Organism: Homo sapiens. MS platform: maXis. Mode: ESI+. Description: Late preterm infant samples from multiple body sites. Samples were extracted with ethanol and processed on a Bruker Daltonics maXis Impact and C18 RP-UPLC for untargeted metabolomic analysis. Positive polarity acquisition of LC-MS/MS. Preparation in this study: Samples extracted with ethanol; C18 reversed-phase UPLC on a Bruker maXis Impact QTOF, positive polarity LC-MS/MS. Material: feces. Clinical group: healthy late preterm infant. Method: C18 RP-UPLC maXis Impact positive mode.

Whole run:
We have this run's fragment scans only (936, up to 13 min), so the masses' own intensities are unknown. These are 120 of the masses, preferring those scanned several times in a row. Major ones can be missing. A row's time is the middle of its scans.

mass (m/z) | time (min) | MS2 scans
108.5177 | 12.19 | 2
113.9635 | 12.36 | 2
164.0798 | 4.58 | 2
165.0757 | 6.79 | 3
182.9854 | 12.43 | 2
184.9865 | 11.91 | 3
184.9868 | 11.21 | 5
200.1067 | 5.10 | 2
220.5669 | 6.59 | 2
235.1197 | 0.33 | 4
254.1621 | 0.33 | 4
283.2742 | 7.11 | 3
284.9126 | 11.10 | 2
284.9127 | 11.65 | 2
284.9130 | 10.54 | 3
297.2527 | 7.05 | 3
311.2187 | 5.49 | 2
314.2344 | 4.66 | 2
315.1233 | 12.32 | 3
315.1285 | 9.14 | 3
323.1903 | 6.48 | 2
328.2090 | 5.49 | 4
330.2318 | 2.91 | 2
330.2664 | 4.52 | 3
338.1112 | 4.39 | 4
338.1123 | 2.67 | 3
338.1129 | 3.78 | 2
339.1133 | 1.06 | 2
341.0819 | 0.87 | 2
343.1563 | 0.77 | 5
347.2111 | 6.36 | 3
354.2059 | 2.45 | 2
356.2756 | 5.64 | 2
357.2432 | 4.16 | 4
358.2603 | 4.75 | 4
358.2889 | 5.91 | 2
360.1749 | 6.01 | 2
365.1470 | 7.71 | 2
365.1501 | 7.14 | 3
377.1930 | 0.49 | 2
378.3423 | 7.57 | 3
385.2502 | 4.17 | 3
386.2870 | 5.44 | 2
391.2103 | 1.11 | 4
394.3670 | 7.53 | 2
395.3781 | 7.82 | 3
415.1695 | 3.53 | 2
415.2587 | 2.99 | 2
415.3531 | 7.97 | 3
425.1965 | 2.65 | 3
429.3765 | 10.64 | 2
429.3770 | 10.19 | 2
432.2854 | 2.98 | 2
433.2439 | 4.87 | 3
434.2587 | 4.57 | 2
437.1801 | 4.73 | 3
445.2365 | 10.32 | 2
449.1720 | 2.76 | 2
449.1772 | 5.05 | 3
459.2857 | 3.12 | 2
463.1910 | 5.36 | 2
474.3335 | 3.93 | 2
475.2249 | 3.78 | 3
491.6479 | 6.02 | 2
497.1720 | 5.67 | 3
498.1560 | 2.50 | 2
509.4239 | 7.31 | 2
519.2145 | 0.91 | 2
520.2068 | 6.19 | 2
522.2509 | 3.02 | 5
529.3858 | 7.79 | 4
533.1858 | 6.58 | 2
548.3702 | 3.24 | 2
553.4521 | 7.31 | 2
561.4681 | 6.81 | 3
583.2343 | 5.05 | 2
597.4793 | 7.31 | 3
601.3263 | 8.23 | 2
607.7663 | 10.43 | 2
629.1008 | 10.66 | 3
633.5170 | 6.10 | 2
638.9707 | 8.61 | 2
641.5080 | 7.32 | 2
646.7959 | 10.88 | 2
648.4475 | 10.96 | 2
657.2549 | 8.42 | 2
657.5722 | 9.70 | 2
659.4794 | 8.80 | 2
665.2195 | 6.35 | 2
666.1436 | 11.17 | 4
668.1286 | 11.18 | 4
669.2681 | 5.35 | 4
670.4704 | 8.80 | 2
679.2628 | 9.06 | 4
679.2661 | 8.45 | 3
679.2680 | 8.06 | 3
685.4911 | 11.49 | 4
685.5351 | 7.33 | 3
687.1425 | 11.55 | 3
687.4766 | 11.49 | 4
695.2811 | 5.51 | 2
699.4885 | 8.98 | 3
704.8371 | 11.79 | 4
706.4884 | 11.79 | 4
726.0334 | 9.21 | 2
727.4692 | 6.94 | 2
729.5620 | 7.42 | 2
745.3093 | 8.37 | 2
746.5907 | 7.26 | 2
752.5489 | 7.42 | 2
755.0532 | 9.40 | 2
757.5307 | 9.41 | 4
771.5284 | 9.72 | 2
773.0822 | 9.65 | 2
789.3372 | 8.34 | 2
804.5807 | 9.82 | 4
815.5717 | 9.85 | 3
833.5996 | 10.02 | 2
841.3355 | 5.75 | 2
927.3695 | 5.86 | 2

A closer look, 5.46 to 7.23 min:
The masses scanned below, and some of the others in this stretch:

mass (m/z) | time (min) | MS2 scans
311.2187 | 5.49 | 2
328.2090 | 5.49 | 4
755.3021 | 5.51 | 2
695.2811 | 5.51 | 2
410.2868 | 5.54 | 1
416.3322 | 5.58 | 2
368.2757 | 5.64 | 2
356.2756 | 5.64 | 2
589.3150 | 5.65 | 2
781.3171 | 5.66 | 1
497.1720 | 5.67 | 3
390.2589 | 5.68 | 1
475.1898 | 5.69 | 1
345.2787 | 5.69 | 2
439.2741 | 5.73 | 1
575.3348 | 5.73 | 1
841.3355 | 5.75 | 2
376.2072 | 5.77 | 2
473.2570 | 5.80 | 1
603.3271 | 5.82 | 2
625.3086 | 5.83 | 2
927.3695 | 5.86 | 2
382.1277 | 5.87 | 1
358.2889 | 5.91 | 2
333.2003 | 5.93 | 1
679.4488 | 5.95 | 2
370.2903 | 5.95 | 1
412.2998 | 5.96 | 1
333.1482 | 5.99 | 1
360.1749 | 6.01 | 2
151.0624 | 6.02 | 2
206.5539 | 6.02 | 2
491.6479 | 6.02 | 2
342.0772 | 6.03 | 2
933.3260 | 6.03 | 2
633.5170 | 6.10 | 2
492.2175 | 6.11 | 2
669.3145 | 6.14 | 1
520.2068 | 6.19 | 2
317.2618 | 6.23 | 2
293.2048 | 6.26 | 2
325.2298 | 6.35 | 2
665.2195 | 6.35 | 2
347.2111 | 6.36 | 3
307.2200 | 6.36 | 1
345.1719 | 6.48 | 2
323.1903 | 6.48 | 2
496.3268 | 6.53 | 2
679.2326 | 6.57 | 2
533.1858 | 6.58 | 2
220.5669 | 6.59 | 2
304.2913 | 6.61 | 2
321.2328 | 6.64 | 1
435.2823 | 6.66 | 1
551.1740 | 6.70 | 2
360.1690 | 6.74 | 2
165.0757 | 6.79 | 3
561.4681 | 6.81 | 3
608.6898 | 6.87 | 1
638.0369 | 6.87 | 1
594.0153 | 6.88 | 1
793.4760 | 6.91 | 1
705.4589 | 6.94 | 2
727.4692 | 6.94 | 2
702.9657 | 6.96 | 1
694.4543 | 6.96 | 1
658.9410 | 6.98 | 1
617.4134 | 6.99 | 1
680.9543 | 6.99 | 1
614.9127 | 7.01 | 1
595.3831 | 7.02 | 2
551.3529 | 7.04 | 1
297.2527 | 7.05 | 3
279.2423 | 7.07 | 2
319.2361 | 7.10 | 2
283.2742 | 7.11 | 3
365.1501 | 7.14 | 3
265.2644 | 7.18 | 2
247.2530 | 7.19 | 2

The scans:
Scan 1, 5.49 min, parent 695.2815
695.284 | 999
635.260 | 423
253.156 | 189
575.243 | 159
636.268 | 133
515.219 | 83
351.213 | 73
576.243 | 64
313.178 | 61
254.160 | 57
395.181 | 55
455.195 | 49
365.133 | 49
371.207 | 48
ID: Ion formula probably C32H48NaO15+. A better scan would help confirm this. Estimated probability 0.72.
Annotated peaks: m/z 695.284 precursor; m/z 575.243 C28H40NaO11+; m/z 515.219 C24H35O12+; m/z 395.181 C22H28NaO5+; m/z 253.156 C16H22NaO+

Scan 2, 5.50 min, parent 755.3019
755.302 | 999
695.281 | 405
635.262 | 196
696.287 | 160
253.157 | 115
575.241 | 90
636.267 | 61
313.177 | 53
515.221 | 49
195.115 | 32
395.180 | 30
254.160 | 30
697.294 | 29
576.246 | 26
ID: Ion formula probably C34H52NaO17+.

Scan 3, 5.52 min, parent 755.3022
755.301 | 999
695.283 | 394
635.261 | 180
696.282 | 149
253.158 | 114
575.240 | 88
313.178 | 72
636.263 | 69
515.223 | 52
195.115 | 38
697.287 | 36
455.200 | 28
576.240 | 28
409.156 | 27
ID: Mass differences fit C2H4O2 to 695.283, C6H12O6 to 575.240.

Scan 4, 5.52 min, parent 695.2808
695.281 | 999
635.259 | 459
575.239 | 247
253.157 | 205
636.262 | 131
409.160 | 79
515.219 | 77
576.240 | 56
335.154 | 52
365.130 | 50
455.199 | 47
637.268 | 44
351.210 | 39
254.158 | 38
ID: Mass differences fit C2H4O2 to 635.259, C6H12O6 to 515.219.

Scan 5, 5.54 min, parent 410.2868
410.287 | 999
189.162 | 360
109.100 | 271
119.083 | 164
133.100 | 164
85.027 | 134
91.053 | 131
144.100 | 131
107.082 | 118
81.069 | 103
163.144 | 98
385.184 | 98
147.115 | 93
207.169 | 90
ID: Ion formula C23H40NO5+; adduct and structure open. A better scan would help confirm this.

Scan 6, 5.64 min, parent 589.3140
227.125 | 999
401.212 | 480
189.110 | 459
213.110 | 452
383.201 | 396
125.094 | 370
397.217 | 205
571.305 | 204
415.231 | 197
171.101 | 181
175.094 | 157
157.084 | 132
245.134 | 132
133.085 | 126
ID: Mass differences fit H2O to 571.305.

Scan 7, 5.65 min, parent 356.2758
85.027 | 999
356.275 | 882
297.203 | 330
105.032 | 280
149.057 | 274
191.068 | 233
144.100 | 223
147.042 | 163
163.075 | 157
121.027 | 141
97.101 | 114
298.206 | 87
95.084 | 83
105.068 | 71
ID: Mass differences fit C3H9N to 297.203. Low-mass fragments fit 97.101 C7H13+.

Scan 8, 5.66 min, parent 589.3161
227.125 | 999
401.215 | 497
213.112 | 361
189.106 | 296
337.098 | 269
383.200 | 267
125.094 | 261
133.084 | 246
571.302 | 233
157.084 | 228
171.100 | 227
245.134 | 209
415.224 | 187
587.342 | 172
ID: Mass differences fit H2O to 571.302.

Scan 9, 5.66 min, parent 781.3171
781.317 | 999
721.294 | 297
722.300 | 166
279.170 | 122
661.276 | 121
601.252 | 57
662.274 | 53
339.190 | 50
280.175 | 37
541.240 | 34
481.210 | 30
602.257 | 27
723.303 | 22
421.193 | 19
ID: Mass differences fit C2H4O2 to 721.294, C6H12O6 to 601.252.

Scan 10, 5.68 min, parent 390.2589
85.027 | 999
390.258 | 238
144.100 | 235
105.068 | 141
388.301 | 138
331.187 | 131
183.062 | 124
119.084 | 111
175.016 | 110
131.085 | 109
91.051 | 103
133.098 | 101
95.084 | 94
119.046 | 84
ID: Ion formula probably C23H36NO4+. Estimated probability 0.78.
Annotated peaks: m/z 131.085 C10H11+; m/z 119.084 C9H11+; m/z 95.084 C7H11+; m/z 85.027 C4H5O2+

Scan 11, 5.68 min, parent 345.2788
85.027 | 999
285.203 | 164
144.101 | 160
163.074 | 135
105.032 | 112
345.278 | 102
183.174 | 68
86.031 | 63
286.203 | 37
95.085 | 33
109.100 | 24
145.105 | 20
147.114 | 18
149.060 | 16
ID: Ion formula probably C19H38NO4+. The selected precursor is its M+1 isotope peak. Estimated probability 0.53.

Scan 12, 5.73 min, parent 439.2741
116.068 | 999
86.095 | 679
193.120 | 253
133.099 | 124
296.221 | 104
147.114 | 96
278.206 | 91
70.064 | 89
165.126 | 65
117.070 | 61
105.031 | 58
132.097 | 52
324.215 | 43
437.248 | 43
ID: Low-mass fragments fit 86.095 C5H12N+, 70.064 C4H8N+. Often a marker: 86.095 (leucine or isoleucine immonium); isomers are possible.

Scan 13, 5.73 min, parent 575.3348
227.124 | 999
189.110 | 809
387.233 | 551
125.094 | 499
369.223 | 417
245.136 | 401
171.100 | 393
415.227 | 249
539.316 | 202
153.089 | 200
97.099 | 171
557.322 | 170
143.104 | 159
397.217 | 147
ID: Mass differences fit H2O to 557.322, 2 H2O to 539.316.

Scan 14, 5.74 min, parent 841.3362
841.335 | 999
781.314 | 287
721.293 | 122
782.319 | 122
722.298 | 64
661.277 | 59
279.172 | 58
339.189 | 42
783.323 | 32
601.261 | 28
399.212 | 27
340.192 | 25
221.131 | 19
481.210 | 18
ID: Mass differences fit C2H4O2 to 781.314, C6H12O6 to 661.277.

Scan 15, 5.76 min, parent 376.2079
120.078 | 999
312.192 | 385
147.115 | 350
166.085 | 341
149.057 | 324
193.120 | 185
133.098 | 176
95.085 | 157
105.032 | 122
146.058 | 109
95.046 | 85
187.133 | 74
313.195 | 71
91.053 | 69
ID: Ion formula probably C21H30NO5+. Estimated probability 0.89. Likely class: Carboxylic acids and derivatives. A better scan would help confirm this.
Annotated peaks: m/z 187.133 C10H19O3+; m/z 95.085 C7H11+; m/z 91.053 C7H7+

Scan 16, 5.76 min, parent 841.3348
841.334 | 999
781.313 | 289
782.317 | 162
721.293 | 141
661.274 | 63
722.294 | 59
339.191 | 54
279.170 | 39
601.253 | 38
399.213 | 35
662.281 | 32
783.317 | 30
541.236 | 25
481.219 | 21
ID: Mass differences fit C2H4O2 to 781.313, C6H12O6 to 661.274.

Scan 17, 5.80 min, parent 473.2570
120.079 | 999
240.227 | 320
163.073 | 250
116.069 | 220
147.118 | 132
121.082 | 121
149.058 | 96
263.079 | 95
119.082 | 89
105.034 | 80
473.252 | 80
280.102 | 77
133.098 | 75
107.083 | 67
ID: Unknown.

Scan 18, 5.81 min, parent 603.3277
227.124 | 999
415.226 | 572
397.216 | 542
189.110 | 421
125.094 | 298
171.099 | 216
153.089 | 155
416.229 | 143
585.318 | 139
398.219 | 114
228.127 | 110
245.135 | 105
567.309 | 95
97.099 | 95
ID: Ion formula probably C30H49O12+. The selected precursor is its M+2 isotope peak.

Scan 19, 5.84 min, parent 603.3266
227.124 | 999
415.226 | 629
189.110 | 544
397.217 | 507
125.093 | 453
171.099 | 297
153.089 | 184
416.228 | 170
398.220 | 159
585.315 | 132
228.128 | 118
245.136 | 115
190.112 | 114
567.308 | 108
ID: Ion formula probably C30H49O12+. The selected precursor is its M+2 isotope peak.

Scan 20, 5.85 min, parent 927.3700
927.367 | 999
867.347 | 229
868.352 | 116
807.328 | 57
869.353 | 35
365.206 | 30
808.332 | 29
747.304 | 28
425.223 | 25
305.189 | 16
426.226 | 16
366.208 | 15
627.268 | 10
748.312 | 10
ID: Mass differences fit C2H4O2 to 867.347, C6H12O6 to 747.304.

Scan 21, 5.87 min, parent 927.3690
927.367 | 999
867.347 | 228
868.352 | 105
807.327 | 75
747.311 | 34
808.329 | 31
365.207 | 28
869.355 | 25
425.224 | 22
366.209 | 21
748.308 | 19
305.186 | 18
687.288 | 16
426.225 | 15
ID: Mass differences fit C2H4O2 to 867.347, C6H12O6 to 747.311.

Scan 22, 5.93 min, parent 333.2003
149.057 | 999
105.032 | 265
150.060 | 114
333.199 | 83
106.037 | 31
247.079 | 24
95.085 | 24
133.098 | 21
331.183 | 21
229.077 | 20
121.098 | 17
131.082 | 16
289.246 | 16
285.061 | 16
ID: Ion formula probably C18H30NaO4+. This ion alone may not settle the call. Estimated probability 0.83.
Annotated peaks: m/z 149.057 C7H10NaO2+; m/z 105.032 C5H6NaO+

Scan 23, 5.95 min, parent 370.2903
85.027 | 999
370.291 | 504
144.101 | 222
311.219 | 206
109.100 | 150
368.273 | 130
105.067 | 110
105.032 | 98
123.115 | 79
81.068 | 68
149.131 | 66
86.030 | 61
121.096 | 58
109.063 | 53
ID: Mass differences fit C3H9N to 311.219. Low-mass fragments fit 121.096 C4H13N2O2+.

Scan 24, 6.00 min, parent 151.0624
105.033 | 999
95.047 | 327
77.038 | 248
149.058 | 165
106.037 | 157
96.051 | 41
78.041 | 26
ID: Ion C6H7N4O+, likely [M+H]+ of C6H6N4O; structure open. A better scan would help confirm this. Estimated probability 0.83.

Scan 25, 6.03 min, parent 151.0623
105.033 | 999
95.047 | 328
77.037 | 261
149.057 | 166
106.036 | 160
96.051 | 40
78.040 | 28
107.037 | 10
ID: Ion C6H7N4O+, likely [M+H]+ of C6H6N4O; structure open. A better scan would help confirm this. Estimated probability 0.82.

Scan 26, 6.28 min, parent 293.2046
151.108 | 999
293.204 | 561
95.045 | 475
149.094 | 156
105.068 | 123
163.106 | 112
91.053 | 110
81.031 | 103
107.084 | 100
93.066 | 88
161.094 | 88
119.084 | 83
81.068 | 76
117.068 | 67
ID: Low-mass fragments fit 163.106 C6H15N2O3+. Tentative formulas, best first: C13H29N2O5+ 0.46.

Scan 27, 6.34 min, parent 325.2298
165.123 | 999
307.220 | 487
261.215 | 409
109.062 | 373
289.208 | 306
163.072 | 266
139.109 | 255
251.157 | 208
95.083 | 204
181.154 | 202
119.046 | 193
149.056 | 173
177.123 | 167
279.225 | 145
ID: Mass differences fit H2O to 307.220, 2 H2O to 289.208, CH2O2 to 279.225, CH2O2 + H2O to 261.215.

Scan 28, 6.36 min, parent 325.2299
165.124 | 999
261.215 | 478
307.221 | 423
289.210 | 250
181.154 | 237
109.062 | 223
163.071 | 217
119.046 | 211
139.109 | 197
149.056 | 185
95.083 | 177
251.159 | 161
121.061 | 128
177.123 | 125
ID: Mass differences fit H2O to 307.221, 2 H2O to 289.210, CH2O2 + H2O to 261.215.

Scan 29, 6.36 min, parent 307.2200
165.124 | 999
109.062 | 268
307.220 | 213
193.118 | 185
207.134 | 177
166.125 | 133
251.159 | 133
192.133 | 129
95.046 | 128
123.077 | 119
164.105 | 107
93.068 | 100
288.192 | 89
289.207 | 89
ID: Mass differences fit C4H8 to 251.159. Tentative formulas, best first: C14H31N2O5+ 0.10.

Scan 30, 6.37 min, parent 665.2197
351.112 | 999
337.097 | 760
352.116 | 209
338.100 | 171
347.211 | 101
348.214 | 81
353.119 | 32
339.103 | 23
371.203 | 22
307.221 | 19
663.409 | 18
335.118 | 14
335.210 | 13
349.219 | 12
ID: Tentative formulas, best first: C35H37O13+ 0.09.

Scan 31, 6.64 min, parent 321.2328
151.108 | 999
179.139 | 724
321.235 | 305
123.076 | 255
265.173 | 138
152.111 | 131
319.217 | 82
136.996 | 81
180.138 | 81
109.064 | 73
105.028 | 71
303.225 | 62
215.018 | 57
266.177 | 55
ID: Mass differences fit C4H8 to 265.173. Tentative formulas, best first: C15H34N2O3P+ 0.29.

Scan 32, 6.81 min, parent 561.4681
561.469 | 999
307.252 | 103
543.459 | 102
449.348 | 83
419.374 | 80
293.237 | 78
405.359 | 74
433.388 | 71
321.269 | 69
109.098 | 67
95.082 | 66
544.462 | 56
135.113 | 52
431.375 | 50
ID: Mass differences fit H2O to 543.459.

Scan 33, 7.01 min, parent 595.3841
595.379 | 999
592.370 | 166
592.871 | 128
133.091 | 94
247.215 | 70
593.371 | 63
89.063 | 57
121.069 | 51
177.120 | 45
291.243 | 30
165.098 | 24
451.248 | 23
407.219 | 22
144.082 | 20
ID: Ion formula probably C31H56NaO9+. A better scan would help confirm this.

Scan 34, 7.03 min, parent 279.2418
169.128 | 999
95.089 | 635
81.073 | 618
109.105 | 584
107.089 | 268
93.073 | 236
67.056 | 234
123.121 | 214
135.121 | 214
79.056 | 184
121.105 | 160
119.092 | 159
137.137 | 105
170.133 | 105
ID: Low-mass fragments fit 79.056 C6H7+, 67.056 C5H7+.

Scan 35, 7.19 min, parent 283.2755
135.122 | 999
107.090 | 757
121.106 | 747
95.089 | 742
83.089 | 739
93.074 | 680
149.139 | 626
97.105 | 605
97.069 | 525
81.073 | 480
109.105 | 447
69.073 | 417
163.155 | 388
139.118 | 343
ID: No confident match or formula.

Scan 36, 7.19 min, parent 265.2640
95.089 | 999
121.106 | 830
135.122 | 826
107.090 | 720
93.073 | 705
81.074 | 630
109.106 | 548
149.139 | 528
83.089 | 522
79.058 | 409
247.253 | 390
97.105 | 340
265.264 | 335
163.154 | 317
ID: Ion formula probably C17H33N2+. Much of the strong signal is not assigned to this ion.

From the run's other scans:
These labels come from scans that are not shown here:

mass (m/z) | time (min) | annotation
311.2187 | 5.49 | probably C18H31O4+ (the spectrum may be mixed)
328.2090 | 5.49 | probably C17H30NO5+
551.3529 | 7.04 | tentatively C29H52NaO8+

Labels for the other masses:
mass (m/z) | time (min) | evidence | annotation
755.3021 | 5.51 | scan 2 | tentatively C34H52NaO17+
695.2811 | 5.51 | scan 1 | tentatively C32H48NaO15+
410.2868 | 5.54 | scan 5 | probably C23H40NO5+
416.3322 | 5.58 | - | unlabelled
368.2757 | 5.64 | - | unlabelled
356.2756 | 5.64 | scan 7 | unlabelled
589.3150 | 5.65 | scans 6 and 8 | unlabelled
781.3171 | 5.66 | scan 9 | unlabelled
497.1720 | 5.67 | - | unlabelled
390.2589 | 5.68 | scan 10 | tentatively C23H36NO4+
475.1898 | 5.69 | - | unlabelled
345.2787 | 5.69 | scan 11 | perhaps an isotope peak of C19H38NO4+
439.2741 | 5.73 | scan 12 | unlabelled
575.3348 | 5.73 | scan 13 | unlabelled
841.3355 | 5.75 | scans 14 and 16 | unlabelled
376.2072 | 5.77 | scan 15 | tentatively C21H30NO5+
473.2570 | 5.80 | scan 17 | unlabelled
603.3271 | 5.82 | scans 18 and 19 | perhaps an isotope peak of C30H49O12+
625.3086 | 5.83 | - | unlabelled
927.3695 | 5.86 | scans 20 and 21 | unlabelled
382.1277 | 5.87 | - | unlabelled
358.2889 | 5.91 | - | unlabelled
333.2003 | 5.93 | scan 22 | tentatively C18H30NaO4+
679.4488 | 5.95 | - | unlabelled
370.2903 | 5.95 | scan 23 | unlabelled
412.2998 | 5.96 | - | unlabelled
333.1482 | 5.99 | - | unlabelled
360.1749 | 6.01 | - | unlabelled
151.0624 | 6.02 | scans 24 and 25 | probably C6H6N4O [M+H]+
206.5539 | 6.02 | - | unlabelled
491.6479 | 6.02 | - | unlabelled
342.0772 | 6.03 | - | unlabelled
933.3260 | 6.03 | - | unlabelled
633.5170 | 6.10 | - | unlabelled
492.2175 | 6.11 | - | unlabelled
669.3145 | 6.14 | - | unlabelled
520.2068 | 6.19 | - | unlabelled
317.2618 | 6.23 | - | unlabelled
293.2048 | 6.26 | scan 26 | unlabelled
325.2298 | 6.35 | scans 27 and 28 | unlabelled
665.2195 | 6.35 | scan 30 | unlabelled
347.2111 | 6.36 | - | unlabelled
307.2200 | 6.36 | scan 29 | unlabelled
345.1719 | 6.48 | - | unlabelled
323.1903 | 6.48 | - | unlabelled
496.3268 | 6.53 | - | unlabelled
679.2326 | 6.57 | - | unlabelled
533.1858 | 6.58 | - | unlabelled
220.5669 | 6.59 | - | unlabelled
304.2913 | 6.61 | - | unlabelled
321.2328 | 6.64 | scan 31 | unlabelled
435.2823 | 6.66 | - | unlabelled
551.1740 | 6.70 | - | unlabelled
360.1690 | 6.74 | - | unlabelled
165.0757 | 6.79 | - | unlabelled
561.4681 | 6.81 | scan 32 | unlabelled
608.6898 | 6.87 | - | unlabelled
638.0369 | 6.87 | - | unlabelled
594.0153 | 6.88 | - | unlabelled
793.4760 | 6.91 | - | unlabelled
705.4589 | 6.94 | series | likely a PEG-type polymer or detergent, in a series 44.026 Da apart in neutral mass
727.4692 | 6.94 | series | likely a PEG-type polymer or detergent, in a series 44.026 Da apart in neutral mass
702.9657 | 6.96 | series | likely a PEG-type polymer or detergent, in a series 44.026 Da apart in neutral mass
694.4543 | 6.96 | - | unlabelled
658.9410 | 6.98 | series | likely a PEG-type polymer or detergent, in a series 44.026 Da apart in neutral mass
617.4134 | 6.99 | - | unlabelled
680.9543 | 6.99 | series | likely a PEG-type polymer or detergent, in a series 44.026 Da apart in neutral mass
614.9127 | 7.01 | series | likely a PEG-type polymer or detergent, in a series 44.026 Da apart in neutral mass
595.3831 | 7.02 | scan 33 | tentatively C31H56NaO9+
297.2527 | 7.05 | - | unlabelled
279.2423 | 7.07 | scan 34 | unlabelled
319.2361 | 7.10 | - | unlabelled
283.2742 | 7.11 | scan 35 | unlabelled
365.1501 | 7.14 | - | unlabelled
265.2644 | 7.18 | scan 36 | tentatively C17H33N2+ (the spectrum may be mixed)
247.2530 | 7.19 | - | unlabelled